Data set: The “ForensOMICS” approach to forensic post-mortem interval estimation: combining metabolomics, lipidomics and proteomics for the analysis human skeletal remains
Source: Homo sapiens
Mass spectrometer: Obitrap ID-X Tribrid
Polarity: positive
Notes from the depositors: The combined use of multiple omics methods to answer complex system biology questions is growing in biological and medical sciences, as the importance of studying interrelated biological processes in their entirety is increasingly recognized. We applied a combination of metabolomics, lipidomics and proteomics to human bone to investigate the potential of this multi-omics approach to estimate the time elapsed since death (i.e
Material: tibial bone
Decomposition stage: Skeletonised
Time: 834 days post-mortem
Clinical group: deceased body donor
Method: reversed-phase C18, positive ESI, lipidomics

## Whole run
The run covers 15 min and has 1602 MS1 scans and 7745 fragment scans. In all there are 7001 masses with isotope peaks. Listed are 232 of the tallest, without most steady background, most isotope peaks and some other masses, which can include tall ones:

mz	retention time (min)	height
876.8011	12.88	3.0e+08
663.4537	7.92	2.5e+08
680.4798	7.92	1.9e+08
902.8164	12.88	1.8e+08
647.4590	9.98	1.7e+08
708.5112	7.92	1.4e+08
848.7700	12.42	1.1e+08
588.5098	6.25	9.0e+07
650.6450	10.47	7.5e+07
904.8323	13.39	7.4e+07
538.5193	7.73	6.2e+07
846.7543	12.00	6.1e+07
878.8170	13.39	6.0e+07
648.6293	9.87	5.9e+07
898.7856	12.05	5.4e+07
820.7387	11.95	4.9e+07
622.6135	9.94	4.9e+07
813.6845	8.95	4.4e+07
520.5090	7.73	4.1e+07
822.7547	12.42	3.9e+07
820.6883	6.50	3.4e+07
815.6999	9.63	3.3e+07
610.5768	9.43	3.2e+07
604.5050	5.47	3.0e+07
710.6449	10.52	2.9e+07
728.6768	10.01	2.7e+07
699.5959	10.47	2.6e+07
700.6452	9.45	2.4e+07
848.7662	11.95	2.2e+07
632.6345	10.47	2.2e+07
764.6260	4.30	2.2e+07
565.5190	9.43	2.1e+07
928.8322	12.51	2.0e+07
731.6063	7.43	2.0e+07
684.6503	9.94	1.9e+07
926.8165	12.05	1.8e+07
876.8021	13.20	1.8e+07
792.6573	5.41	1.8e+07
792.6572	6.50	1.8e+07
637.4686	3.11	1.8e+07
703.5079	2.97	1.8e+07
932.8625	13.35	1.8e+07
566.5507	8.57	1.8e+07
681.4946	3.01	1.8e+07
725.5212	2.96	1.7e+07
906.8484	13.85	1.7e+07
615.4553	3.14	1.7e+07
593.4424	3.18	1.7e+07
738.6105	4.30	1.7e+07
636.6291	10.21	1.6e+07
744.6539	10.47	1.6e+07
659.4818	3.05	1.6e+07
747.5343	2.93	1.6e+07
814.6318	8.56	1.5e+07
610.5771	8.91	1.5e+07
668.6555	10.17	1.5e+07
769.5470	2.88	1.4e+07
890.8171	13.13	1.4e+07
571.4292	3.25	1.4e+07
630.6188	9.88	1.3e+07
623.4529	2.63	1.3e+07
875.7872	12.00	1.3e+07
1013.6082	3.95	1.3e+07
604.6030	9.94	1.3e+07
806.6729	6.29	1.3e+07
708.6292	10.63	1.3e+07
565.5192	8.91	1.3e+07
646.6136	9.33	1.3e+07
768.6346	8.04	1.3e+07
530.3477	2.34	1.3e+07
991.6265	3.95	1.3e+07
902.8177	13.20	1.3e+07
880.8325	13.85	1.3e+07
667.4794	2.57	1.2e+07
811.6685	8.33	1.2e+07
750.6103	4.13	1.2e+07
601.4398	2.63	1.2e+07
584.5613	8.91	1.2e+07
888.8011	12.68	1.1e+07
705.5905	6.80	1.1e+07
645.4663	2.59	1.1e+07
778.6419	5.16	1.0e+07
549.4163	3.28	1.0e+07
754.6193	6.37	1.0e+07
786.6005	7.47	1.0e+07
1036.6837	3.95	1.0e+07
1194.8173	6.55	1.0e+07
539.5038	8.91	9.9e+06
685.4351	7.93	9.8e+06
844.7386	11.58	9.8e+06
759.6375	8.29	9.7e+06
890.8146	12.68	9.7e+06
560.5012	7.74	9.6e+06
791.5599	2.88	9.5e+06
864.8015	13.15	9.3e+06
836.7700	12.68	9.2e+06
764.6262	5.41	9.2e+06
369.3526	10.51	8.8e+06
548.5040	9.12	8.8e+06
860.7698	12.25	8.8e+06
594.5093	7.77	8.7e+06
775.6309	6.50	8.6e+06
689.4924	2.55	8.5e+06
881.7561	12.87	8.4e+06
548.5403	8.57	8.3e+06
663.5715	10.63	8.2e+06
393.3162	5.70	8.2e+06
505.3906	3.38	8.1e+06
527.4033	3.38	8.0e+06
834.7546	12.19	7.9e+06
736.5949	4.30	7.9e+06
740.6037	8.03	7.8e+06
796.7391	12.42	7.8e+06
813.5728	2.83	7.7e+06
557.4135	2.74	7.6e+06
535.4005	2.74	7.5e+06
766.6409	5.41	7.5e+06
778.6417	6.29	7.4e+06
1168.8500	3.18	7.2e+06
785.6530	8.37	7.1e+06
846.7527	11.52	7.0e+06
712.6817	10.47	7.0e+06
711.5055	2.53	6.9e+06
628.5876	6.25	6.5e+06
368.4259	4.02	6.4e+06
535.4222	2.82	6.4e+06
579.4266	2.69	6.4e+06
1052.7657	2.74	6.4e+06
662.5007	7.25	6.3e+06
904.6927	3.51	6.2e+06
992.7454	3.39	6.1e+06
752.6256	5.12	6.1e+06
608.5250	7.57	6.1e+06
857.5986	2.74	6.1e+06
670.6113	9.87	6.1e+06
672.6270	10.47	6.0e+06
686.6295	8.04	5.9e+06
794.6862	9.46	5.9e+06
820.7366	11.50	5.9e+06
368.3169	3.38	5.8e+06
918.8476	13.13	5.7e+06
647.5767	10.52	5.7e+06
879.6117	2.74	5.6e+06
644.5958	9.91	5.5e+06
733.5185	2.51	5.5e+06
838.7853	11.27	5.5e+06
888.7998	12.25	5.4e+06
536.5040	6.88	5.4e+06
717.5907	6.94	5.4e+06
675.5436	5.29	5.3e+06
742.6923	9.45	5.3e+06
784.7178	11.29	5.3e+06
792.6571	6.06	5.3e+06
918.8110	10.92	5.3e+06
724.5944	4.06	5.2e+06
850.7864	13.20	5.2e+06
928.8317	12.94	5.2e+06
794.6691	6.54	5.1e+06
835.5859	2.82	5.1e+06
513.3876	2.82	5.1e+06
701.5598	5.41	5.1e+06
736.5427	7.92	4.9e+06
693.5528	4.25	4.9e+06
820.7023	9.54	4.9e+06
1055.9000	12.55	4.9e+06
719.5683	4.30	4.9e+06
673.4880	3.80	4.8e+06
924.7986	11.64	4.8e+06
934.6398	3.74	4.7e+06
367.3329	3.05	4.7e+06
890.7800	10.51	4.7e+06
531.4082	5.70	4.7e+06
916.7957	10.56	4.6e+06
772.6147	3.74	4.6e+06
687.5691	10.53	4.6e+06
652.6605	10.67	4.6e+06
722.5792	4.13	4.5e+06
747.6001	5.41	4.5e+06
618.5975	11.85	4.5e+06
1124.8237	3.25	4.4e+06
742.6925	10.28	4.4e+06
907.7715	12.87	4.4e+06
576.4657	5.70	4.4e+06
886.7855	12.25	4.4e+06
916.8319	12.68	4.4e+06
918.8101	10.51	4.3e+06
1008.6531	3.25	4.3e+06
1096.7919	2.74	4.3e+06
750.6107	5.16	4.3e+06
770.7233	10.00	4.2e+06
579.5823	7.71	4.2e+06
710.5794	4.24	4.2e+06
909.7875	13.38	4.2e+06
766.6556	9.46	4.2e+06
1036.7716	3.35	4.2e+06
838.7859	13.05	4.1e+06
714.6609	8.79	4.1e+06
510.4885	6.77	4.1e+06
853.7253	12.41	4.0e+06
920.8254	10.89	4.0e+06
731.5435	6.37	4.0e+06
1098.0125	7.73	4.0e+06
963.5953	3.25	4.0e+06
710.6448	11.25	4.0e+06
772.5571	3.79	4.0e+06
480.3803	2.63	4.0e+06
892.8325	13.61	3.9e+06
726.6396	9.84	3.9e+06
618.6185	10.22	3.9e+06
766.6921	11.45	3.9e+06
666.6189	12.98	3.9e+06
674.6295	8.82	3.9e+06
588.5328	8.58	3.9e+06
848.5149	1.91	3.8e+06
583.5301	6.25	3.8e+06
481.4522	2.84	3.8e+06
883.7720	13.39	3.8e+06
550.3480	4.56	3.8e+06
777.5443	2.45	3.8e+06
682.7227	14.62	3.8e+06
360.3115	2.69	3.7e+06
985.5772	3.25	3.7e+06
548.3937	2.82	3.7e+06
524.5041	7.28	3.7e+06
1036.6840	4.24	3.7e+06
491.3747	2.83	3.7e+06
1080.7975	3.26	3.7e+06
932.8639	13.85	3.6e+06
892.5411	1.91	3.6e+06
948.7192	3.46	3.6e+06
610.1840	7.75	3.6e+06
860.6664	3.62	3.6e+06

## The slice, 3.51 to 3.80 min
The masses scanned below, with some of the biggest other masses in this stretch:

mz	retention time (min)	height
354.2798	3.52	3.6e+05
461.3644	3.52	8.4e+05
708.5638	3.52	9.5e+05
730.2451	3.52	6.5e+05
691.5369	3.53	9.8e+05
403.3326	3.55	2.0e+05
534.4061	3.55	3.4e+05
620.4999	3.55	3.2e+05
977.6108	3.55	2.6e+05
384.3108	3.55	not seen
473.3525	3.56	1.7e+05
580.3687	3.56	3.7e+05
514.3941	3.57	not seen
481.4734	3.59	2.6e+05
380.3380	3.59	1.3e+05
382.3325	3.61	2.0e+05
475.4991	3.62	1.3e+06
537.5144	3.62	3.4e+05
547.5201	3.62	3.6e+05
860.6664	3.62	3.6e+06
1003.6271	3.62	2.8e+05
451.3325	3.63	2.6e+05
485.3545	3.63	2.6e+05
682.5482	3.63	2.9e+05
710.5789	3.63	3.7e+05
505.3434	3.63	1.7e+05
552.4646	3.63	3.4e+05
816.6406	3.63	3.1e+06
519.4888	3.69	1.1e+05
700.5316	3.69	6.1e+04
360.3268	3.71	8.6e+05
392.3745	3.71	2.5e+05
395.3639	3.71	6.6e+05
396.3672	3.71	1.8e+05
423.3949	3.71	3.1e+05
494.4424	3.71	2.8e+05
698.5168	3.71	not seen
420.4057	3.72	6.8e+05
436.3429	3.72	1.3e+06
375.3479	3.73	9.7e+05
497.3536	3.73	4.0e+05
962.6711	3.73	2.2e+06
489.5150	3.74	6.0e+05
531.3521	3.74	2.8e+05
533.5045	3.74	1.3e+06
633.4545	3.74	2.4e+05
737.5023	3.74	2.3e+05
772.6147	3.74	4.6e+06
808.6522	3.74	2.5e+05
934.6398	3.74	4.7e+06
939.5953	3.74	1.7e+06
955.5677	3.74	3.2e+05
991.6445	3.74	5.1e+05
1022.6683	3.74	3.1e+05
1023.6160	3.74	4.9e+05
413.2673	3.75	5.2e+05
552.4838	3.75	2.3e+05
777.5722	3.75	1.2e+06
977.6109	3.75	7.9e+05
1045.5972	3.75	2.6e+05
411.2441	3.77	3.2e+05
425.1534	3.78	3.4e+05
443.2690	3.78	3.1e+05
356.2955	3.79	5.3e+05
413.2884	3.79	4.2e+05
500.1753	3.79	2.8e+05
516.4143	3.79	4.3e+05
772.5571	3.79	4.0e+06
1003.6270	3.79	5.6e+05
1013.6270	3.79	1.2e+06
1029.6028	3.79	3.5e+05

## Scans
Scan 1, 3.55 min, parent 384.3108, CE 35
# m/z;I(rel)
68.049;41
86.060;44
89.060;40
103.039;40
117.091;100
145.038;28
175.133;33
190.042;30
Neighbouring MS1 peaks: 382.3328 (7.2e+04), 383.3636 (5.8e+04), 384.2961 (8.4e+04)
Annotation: Best ion formula, uncertain: C22H42NO4+. Estimated probability 0.70.
Annotated peaks:
- 68.049 = C4H6N+
- 86.060 = C4H8NO+
- 103.039 = C4H7O3+
- 117.091 = C6H13O2+
- 175.133 = C9H19O3+

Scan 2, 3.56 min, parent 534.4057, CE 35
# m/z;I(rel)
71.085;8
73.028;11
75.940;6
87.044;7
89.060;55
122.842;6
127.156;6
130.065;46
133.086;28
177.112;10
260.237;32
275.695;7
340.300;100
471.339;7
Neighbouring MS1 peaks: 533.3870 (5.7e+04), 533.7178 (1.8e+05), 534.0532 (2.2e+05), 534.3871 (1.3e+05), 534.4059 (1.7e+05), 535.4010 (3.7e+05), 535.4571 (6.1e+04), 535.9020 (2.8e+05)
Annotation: Low-mass fragments fit 130.065 C9H8N+, 89.060 C4H9O2+, 87.044 C4H7O2+, 73.028 C3H5O2+, 71.085 C5H11+. Commonly read as 130.065 (indole methylene), 89.060 (polyethylene glycol unit), though other structures fit. Formula: undetermined. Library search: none. The spectrum may be mixed.

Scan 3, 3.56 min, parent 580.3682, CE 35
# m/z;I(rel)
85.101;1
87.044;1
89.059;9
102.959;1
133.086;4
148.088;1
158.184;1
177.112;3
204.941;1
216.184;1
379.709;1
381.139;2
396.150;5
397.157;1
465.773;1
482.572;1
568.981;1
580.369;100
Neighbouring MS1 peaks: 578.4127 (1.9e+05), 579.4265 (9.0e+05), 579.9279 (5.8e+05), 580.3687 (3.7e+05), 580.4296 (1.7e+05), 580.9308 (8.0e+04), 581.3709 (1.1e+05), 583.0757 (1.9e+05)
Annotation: Low-mass fragments fit 89.059 C4H9O2+, 87.044 C4H7O2+, 85.101 C6H13+. Commonly read as 89.059 (polyethylene glycol unit), though other structures fit. Formula: undetermined. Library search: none. The spectrum may be mixed.

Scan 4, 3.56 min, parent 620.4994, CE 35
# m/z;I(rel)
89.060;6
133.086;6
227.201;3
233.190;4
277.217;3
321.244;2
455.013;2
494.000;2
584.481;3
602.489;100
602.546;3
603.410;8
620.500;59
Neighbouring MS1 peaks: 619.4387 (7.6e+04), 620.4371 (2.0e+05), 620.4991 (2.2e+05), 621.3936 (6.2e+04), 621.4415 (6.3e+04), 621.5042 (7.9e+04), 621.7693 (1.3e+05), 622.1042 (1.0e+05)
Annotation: Precursor loses H2O to 602.489. Formula candidates: C34H71NO6P+, score 0.70. Top candidate: [M+H]+ of C34H70NO6P. Assuming C34H71NO6P+: fragments: 602.489 C34H69NO5P+, 233.190 C16H25O+. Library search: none.

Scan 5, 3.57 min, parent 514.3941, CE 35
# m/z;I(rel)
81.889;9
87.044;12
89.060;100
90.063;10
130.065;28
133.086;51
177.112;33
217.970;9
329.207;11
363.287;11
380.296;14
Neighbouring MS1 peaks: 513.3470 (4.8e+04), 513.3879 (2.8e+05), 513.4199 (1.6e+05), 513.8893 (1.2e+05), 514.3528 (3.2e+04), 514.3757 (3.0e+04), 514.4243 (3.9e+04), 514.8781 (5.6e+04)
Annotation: The ion is C25H56NO9+. Estimated probability 0.99. Likely class: Organooxygen compounds.
Annotated peaks:
- 87.044 = C4H7O2+
- 89.060 = C4H9O2+
- 177.112 = C8H17O4+

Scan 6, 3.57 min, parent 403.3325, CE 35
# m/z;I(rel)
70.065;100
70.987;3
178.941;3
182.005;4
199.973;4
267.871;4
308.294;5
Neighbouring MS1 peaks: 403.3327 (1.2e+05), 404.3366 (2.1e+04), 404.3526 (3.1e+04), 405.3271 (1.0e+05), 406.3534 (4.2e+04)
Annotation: Formula candidates: C25H43N2O2+, score 0.54. Top candidate: [M+H]+ of C25H42N2O2. Assuming C25H43N2O2+: assigned product ions: 308.294 C20H38NO+, 70.065 C4H8N+. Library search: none.

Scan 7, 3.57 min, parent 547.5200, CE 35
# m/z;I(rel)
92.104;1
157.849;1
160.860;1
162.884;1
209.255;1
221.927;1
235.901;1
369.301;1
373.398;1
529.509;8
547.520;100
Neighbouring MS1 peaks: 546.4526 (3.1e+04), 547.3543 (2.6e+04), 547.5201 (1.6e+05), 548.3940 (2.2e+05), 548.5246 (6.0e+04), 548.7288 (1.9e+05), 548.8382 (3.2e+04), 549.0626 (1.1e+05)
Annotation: Best ion formula, uncertain: C35H67N2O2+. A better scan would help confirm this. Estimated probability 0.74.
Annotated peaks:
- 529.509 = C35H65N2O+ loss of H2O
- 547.520 = precursor

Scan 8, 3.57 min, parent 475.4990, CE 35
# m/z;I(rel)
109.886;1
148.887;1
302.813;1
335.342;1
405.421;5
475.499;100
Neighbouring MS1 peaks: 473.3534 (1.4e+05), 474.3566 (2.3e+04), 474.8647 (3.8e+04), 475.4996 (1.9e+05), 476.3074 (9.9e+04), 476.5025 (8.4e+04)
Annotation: [M]+ of C32H63N2; a weak lead is 1-decyl-3-pentyl-2-tetradecylimidazol-3-ium, CCCCCCCCCCCCCCc1n(CCCCCCCCCC)cc[n+]1CCCCC or something close to it. Estimated probability 0.51.
Possible structures for C32H63N2 [M]+ (probability):
- 1-decyl-3-pentyl-2-tetradecylimidazol-3-ium, CCCCCCCCCCCCCCc1n(CCCCCCCCCC)cc[n+]1CCCCC 27%
- 1-hexyl-2-octadecyl-3-pentylimidazol-3-ium, CCCCCCCCCCCCCCCCCCc1n(CCCCCC)cc[n+]1CCCCC 3%
- other 70%
Annotated peaks:
- 335.342 = C22H43N2+
- 405.421 = C27H53N2+ loss of C5H10
- 475.499 = precursor

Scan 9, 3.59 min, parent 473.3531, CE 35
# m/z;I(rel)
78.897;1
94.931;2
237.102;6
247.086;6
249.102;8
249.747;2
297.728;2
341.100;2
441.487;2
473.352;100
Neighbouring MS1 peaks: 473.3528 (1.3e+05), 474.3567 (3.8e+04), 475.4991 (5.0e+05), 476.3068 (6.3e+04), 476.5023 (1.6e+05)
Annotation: Best ion formula, uncertain: C32H45N2O+. A better scan would help confirm this. Estimated probability 0.70.
Annotated peaks:
- 237.102 = C15H13N2O+
- 247.086 = C16H11N2O+
- 249.102 = C16H13N2O+
- 473.352 = precursor

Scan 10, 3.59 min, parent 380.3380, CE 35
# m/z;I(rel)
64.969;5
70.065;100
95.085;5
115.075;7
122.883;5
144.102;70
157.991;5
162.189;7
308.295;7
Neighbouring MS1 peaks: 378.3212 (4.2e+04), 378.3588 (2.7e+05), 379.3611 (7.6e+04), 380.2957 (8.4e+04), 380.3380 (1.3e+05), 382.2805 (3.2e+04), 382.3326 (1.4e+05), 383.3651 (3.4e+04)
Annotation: Low-mass fragments fit 144.102 C7H14NO2+, 115.075 C6H11O2+, 70.065 C4H8N+. Commonly read as 70.065 (proline immonium), though other structures fit. Formula: undetermined. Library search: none.

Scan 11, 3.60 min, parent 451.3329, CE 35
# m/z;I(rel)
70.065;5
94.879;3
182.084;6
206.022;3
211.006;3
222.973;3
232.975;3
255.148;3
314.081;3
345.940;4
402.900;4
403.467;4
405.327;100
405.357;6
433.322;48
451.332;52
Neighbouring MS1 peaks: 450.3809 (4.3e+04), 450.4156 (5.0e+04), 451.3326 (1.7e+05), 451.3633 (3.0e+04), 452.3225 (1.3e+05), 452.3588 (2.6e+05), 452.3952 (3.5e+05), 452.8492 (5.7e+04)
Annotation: Ion C29H43N2O2+, likely [M+H]+ of C29H42N2O2; structure open. Estimated probability 0.93.
Possible structures for C29H42N2O2 [M+H]+ (probability):
- O=C(O)CCCCCCCCCCCCCCCCCc1nccc2c1[nH]c1ccccc12 (in silico) 13%
- other 87%
Annotated peaks:
- 70.065 = C4H8N+
- 405.327 = C28H41N2+ loss of CH2O2
- 433.322 = C29H41N2O+ loss of H2O
- 451.332 = precursor

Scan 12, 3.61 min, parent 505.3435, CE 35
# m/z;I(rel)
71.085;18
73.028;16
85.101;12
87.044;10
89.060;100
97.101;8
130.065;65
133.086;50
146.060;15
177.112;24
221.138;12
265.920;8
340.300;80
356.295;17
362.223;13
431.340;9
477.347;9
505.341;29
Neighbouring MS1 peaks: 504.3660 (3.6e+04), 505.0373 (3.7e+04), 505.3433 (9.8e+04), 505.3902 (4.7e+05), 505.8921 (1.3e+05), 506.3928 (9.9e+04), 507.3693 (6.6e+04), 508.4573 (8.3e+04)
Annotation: Low-mass fragments fit 130.065 C9H8N+, 97.101 C7H13+, 89.060 C4H9O2+, 87.044 C4H7O2+, 85.101 C6H13+, 73.028 C3H5O2+, 71.085 C5H11+. Commonly read as 130.065 (indole methylene), 89.060 (polyethylene glycol unit), though other structures fit. Formula: undetermined. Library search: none. The spectrum may be mixed.

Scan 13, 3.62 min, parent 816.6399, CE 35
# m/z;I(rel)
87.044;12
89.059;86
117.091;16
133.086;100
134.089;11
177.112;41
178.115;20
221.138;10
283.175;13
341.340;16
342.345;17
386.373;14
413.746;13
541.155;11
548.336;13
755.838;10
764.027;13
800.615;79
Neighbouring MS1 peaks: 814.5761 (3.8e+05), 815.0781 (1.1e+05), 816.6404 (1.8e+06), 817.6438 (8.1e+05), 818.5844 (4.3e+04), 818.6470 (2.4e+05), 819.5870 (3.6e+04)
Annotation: Ion C42H90NO13+, likely [M+NH4]+ of C42H86O13; structure open. Estimated probability 0.95.
Possible structures for C42H86O13 [M+NH4]+ (probability):
- CCCCCCCCCCCCCCCCCCOCCOCCOCCOCCOCCOCCOCCOCCOCCOCCOCCOCCO 50%
- CCCCCCCCC(CCCCCCCC)COCCOCCOCCOCCOCCOCCOCCOCCOCCOCCOCCOCCO 3%
- other 47%
Annotated peaks:
- 87.044 = C4H7O2+
- 89.059 = C4H9O2+
- 117.091 = C6H13O2+
- 177.112 = C8H17O4+
- 221.138 = C10H21O5+
- 283.175 = C12H27O7+
- 341.340 = C22H45O2+

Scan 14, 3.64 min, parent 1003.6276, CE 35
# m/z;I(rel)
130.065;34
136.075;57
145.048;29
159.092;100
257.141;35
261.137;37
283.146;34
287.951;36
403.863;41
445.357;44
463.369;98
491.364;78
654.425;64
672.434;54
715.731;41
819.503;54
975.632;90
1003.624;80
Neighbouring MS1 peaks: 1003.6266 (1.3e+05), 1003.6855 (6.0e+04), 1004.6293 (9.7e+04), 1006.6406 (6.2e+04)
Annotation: Precursor loses CO to 975.632. Low-mass fragments fit 159.092 C10H11N2+, 136.075 C8H10NO+, 130.065 C9H8N+. Commonly read as 159.092 (tryptophan immonium), 136.075 (tyrosine immonium), 130.065 (indole methylene), though other structures fit. Formula: undetermined. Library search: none.

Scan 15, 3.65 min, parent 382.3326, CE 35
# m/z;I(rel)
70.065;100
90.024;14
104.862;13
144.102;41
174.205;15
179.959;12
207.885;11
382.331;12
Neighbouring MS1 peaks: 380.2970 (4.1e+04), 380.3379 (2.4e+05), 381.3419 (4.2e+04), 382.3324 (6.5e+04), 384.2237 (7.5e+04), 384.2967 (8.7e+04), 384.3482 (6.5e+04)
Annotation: Low-mass fragments fit 144.102 C7H14NO2+, 70.065 C4H8N+. Commonly read as 70.065 (proline immonium), though other structures fit. Formula candidates: C23H44NO3+, score 0.27. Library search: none.

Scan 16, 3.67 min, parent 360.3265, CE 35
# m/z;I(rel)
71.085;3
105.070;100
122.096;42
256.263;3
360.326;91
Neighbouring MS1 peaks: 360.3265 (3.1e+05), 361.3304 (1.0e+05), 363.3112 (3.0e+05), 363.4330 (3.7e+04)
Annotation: Ion C24H42NO+, likely [M+H]+ of C24H41NO; structure open. Estimated probability 0.99. Likely class: Fatty Acyls.
Annotated peaks:
- 105.070 = C8H9+
- 122.096 = C8H12N+
- 360.326 = precursor

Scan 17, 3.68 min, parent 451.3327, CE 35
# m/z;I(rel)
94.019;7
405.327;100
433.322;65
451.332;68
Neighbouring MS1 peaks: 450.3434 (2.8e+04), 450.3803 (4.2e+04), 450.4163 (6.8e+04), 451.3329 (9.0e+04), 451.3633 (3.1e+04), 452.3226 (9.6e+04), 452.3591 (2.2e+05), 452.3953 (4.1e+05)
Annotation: Best ion formula, uncertain: C29H43N2O2+. Estimated probability 0.59.
Annotated peaks:
- 405.327 = C28H41N2+ loss of CH2O2
- 433.322 = C29H41N2O+ loss of H2O
- 451.332 = precursor

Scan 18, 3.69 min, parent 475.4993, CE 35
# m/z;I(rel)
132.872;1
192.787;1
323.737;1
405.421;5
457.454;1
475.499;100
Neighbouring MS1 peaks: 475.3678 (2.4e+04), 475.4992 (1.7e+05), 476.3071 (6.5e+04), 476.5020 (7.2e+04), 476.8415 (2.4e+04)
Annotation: Best ion formula, uncertain: C32H63N2+. Estimated probability 0.81. Likely class: Azoles.
Possible structures for C32H63N2 [M]+ (probability):
- 1-hexyl-2-octadecyl-3-pentylimidazol-3-ium, CCCCCCCCCCCCCCCCCCc1n(CCCCCC)cc[n+]1CCCCC 7%
- 2-heptadecyl-1-heptyl-3-pentylimidazol-3-ium, CCCCCCCCCCCCCCCCCc1n(CCCCCCC)cc[n+]1CCCCC 4%
- other 89%
Annotated peaks:
- 405.421 = C27H53N2+ loss of C5H10
- 475.499 = precursor

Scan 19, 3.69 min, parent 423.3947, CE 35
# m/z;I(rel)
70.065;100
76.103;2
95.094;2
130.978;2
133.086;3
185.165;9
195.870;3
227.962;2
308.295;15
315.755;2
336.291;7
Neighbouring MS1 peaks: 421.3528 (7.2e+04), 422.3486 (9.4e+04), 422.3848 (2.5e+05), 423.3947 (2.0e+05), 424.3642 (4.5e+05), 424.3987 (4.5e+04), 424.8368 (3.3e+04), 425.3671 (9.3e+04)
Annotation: Formula candidates: C26H51N2O2+, score 0.88. Assuming C26H51N2O2+: peaks explained: 336.291 C21H38NO2+, 308.295 C20H38NO+, 185.165 C10H21N2O+, 70.065 C4H8N+. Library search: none.

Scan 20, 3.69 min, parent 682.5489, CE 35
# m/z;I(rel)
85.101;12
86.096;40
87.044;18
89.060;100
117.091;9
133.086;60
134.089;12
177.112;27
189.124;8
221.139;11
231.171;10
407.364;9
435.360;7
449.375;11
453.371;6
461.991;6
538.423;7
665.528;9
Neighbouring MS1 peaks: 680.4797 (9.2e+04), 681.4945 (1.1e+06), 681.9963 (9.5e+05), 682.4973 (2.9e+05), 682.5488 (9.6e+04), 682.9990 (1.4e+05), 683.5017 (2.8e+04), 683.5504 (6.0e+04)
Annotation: Best ion formula, uncertain: C37H72N5O6+. Estimated probability 0.57. The spectrum may be mixed.
Annotated peaks:
- 85.101 = C6H13+
- 86.096 = C5H12N+
- 87.044 = C4H7O2+
- 117.091 = C6H13O2+
- 189.124 = C8H17N2O3+
- 231.171 = C11H23N2O3+
- 407.364 = C25H47N2O2+
- 449.375 = C27H49N2O3+

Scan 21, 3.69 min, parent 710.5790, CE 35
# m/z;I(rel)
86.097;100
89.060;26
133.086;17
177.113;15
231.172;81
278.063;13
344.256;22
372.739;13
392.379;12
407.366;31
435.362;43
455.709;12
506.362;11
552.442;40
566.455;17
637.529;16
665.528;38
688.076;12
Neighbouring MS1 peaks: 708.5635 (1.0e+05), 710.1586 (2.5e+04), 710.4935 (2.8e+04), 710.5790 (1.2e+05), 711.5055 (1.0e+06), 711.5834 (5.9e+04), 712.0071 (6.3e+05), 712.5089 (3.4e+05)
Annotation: Low-mass fragments fit 89.060 C4H9O2+, 86.097 C5H12N+. Commonly read as 89.060 (polyethylene glycol unit), 86.097 (leucine or isoleucine immonium), though other structures fit. Formula: undetermined. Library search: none.

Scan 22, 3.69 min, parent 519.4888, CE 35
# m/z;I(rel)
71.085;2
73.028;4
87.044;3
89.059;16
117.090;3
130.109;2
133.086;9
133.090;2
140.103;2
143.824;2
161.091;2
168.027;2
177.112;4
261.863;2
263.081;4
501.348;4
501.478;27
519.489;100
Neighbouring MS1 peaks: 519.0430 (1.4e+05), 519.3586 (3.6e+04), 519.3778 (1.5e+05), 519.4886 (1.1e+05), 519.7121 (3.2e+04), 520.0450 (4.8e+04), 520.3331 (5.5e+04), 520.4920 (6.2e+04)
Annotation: Precursor loses H2O to 501.478. Low-mass fragments fit 89.059 C4H9O2+, 87.044 C4H7O2+, 73.028 C3H5O2+, 71.085 C5H11+. Commonly read as 89.059 (polyethylene glycol unit), though other structures fit. Formula: undetermined. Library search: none. The spectrum may be mixed.

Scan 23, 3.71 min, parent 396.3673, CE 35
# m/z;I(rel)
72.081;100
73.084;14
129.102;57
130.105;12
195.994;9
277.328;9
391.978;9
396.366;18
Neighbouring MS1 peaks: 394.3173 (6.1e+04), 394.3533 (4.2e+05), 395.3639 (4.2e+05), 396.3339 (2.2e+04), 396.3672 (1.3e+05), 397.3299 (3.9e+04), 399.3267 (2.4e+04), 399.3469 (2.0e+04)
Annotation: Low-mass fragments fit 129.102 C6H13N2O+, 72.081 C4H10N+. Formula: undetermined. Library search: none.

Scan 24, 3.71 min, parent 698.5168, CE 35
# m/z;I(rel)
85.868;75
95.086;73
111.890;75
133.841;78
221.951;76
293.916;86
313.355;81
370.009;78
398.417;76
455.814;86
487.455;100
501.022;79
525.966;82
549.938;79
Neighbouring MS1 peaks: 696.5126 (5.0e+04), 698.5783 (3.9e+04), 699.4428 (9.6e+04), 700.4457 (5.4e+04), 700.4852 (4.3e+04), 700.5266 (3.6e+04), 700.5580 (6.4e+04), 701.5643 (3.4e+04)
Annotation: Best ion formula, uncertain: C39H72NO9+. A better scan would help confirm this. Some main peaks are unassigned, so the spectrum may be mixed.

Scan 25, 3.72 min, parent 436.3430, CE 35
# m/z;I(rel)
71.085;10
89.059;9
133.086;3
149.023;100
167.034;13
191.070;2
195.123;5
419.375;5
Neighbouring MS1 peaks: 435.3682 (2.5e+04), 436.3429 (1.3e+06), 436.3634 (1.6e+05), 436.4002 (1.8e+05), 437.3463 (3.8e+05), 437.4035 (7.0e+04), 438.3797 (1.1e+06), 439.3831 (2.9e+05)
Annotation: Ion C26H46NO4+, likely [M+NH4]+ of C26H42O4; structure open. Estimated probability 0.80. Likely class: Benzene and substituted derivatives.
Possible structures for C26H42O4 [M+NH4]+ (probability):
- Dinonyl phthalate, CCCCCCCCCOC(=O)c1ccccc1C(=O)OCCCCCCCCC 10%
- dinonan-2-yl benzene-1,3-dicarboxylate, CCCCCCCC(C)OC(=O)c1cccc(C(=O)OC(C)CCCCCCC)c1 3%
- Di(2,6-dimethyl-4-heptyl) phthalate, CC(C)CC(CC(C)C)OC(=O)c1ccccc1C(=O)OC(CC(C)C)CC(C)C 3%
- other 84%
Annotated peaks:
- 71.085 = C5H11+
- 149.023 = C8H5O3+
- 167.034 = C8H7O4+

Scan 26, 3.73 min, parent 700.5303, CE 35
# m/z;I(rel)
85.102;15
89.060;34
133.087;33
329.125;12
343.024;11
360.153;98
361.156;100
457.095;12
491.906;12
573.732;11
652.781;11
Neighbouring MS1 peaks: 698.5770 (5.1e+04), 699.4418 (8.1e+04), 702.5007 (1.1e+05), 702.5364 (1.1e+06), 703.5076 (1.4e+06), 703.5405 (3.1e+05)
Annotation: Low-mass fragments fit 89.060 C4H9O2+, 85.102 C6H13+. Commonly read as 89.060 (polyethylene glycol unit), though other structures fit. Formula: undetermined. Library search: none.

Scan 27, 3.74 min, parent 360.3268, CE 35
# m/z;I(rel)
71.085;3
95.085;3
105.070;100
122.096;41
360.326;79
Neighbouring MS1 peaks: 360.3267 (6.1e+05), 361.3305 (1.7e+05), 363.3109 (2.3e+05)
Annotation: Ion C24H42NO+, likely [M+H]+ of C24H41NO; structure open. Estimated probability 1.00. Likely class: Fatty Acyls.
Annotated peaks:
- 105.070 = C8H9+
- 122.096 = C8H12N+
- 360.326 = precursor

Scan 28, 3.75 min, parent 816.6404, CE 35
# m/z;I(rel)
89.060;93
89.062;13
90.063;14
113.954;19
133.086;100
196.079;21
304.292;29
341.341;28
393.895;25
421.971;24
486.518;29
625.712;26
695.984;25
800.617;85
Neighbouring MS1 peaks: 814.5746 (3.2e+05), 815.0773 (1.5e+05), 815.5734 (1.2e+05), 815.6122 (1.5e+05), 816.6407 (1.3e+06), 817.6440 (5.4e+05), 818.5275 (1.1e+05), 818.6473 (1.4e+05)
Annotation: Ion C42H90NO13+, likely [M+NH4]+ of C42H86O13; structure open.

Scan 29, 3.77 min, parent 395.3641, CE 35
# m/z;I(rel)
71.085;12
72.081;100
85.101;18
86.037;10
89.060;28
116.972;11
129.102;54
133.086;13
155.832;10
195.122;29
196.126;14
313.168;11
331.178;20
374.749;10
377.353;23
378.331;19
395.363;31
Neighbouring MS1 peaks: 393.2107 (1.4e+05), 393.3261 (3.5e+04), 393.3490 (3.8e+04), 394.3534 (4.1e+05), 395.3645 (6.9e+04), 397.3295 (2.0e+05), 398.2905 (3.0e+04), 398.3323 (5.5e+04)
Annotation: Precursor loses H2O to 377.353. Low-mass fragments fit 129.102 C6H13N2O+, 89.060 C4H9O2+, 85.101 C6H13+, 72.081 C4H10N+, 71.085 C5H11+. Commonly read as 89.060 (polyethylene glycol unit), though other structures fit. Formula: undetermined. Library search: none.

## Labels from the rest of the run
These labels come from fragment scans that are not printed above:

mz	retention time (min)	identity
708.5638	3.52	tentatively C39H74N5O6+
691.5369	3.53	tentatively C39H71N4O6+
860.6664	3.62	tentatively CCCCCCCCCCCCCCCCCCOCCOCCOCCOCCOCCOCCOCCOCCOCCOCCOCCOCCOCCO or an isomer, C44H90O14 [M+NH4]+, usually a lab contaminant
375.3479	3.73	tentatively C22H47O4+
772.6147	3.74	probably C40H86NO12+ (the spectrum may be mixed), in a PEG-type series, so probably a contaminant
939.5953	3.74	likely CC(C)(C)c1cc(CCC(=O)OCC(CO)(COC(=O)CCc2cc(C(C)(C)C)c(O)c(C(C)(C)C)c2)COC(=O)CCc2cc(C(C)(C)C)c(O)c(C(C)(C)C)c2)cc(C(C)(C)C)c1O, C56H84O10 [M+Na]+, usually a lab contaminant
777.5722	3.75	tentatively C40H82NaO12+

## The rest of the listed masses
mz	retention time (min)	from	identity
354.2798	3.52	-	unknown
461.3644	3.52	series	probably a PEG-type polymer or detergent, one of a series 44.026 Da apart in neutral mass
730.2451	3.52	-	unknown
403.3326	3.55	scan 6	unknown
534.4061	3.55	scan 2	unknown
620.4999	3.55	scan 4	unknown
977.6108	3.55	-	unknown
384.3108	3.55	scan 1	tentatively C22H42NO4+ (not in the survey scan, so doubtful)
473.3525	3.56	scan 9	tentatively C32H45N2O+
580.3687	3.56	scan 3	unknown
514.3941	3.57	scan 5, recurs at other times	C25H56NO9+ (not in the survey scan, so doubtful) (perhaps background, or a peak's tail)
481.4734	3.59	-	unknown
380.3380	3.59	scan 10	unknown
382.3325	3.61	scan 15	unknown
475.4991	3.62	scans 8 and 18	tentatively 1-decyl-3-pentyl-2-tetradecylimidazol-3-ium or an isomer, C32H63N2 [M]+
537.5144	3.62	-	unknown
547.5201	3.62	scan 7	tentatively C35H67N2O2+
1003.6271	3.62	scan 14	unknown
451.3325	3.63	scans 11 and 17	probably C29H42N2O2 [M+H]+
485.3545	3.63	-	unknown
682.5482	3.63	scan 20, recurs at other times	tentatively C37H72N5O6+ (the spectrum may be mixed) (perhaps background, or a peak's tail)
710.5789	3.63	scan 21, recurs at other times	unknown (perhaps background, or a peak's tail)
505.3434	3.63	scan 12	unknown
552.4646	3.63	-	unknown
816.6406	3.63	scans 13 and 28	probably C42H86O13 [M+NH4]+, in a PEG-type series, so probably a contaminant
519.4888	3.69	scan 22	unknown
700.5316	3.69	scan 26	unknown
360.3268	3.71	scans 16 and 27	probably C24H41NO [M+H]+
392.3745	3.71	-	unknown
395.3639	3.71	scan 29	unknown
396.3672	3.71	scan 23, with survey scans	probably an isotope peak of 395.3639
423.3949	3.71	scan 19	unknown
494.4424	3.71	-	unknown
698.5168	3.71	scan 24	tentatively C39H72NO9+ (the spectrum may be mixed) (not in the survey scan, so doubtful)
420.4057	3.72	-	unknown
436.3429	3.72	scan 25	probably C26H42O4 [M+NH4]+
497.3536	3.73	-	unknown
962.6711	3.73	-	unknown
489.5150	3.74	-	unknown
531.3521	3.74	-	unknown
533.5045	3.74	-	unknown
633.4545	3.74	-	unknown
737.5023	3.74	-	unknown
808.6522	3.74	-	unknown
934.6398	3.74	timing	probably [M+NH4]+ of the molecule that gives 939.5953 (C56H84O10), usually a lab contaminant
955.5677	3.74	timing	probably [M+K]+ of the molecule that gives 939.5953 (C56H84O10), usually a lab contaminant
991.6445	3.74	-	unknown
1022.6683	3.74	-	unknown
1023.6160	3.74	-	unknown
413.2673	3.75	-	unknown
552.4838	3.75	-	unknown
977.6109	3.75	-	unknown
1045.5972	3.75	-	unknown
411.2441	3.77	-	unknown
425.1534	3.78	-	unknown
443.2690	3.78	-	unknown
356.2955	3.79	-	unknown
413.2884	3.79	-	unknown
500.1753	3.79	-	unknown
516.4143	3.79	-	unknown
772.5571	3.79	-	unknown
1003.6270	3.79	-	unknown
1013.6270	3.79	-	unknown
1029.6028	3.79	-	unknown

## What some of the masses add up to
- At 3.74 min, 3 masses probably come from one molecule, likely CC(C)(C)c1cc(CCC(=O)OCC(CO)(COC(=O)CCc2cc(C(C)(C)C)c(O)c(C(C)(C)C)c2)COC(=O)CCc2cc(C(C)(C)C)c(O)c(C(C)(C)C)c2)cc(C(C)(C)C)c1O (C56H84O10), usually a lab contaminant: 939.5953 [M+Na]+, 934.6398 [M+NH4]+ and 955.5677 [M+K]+.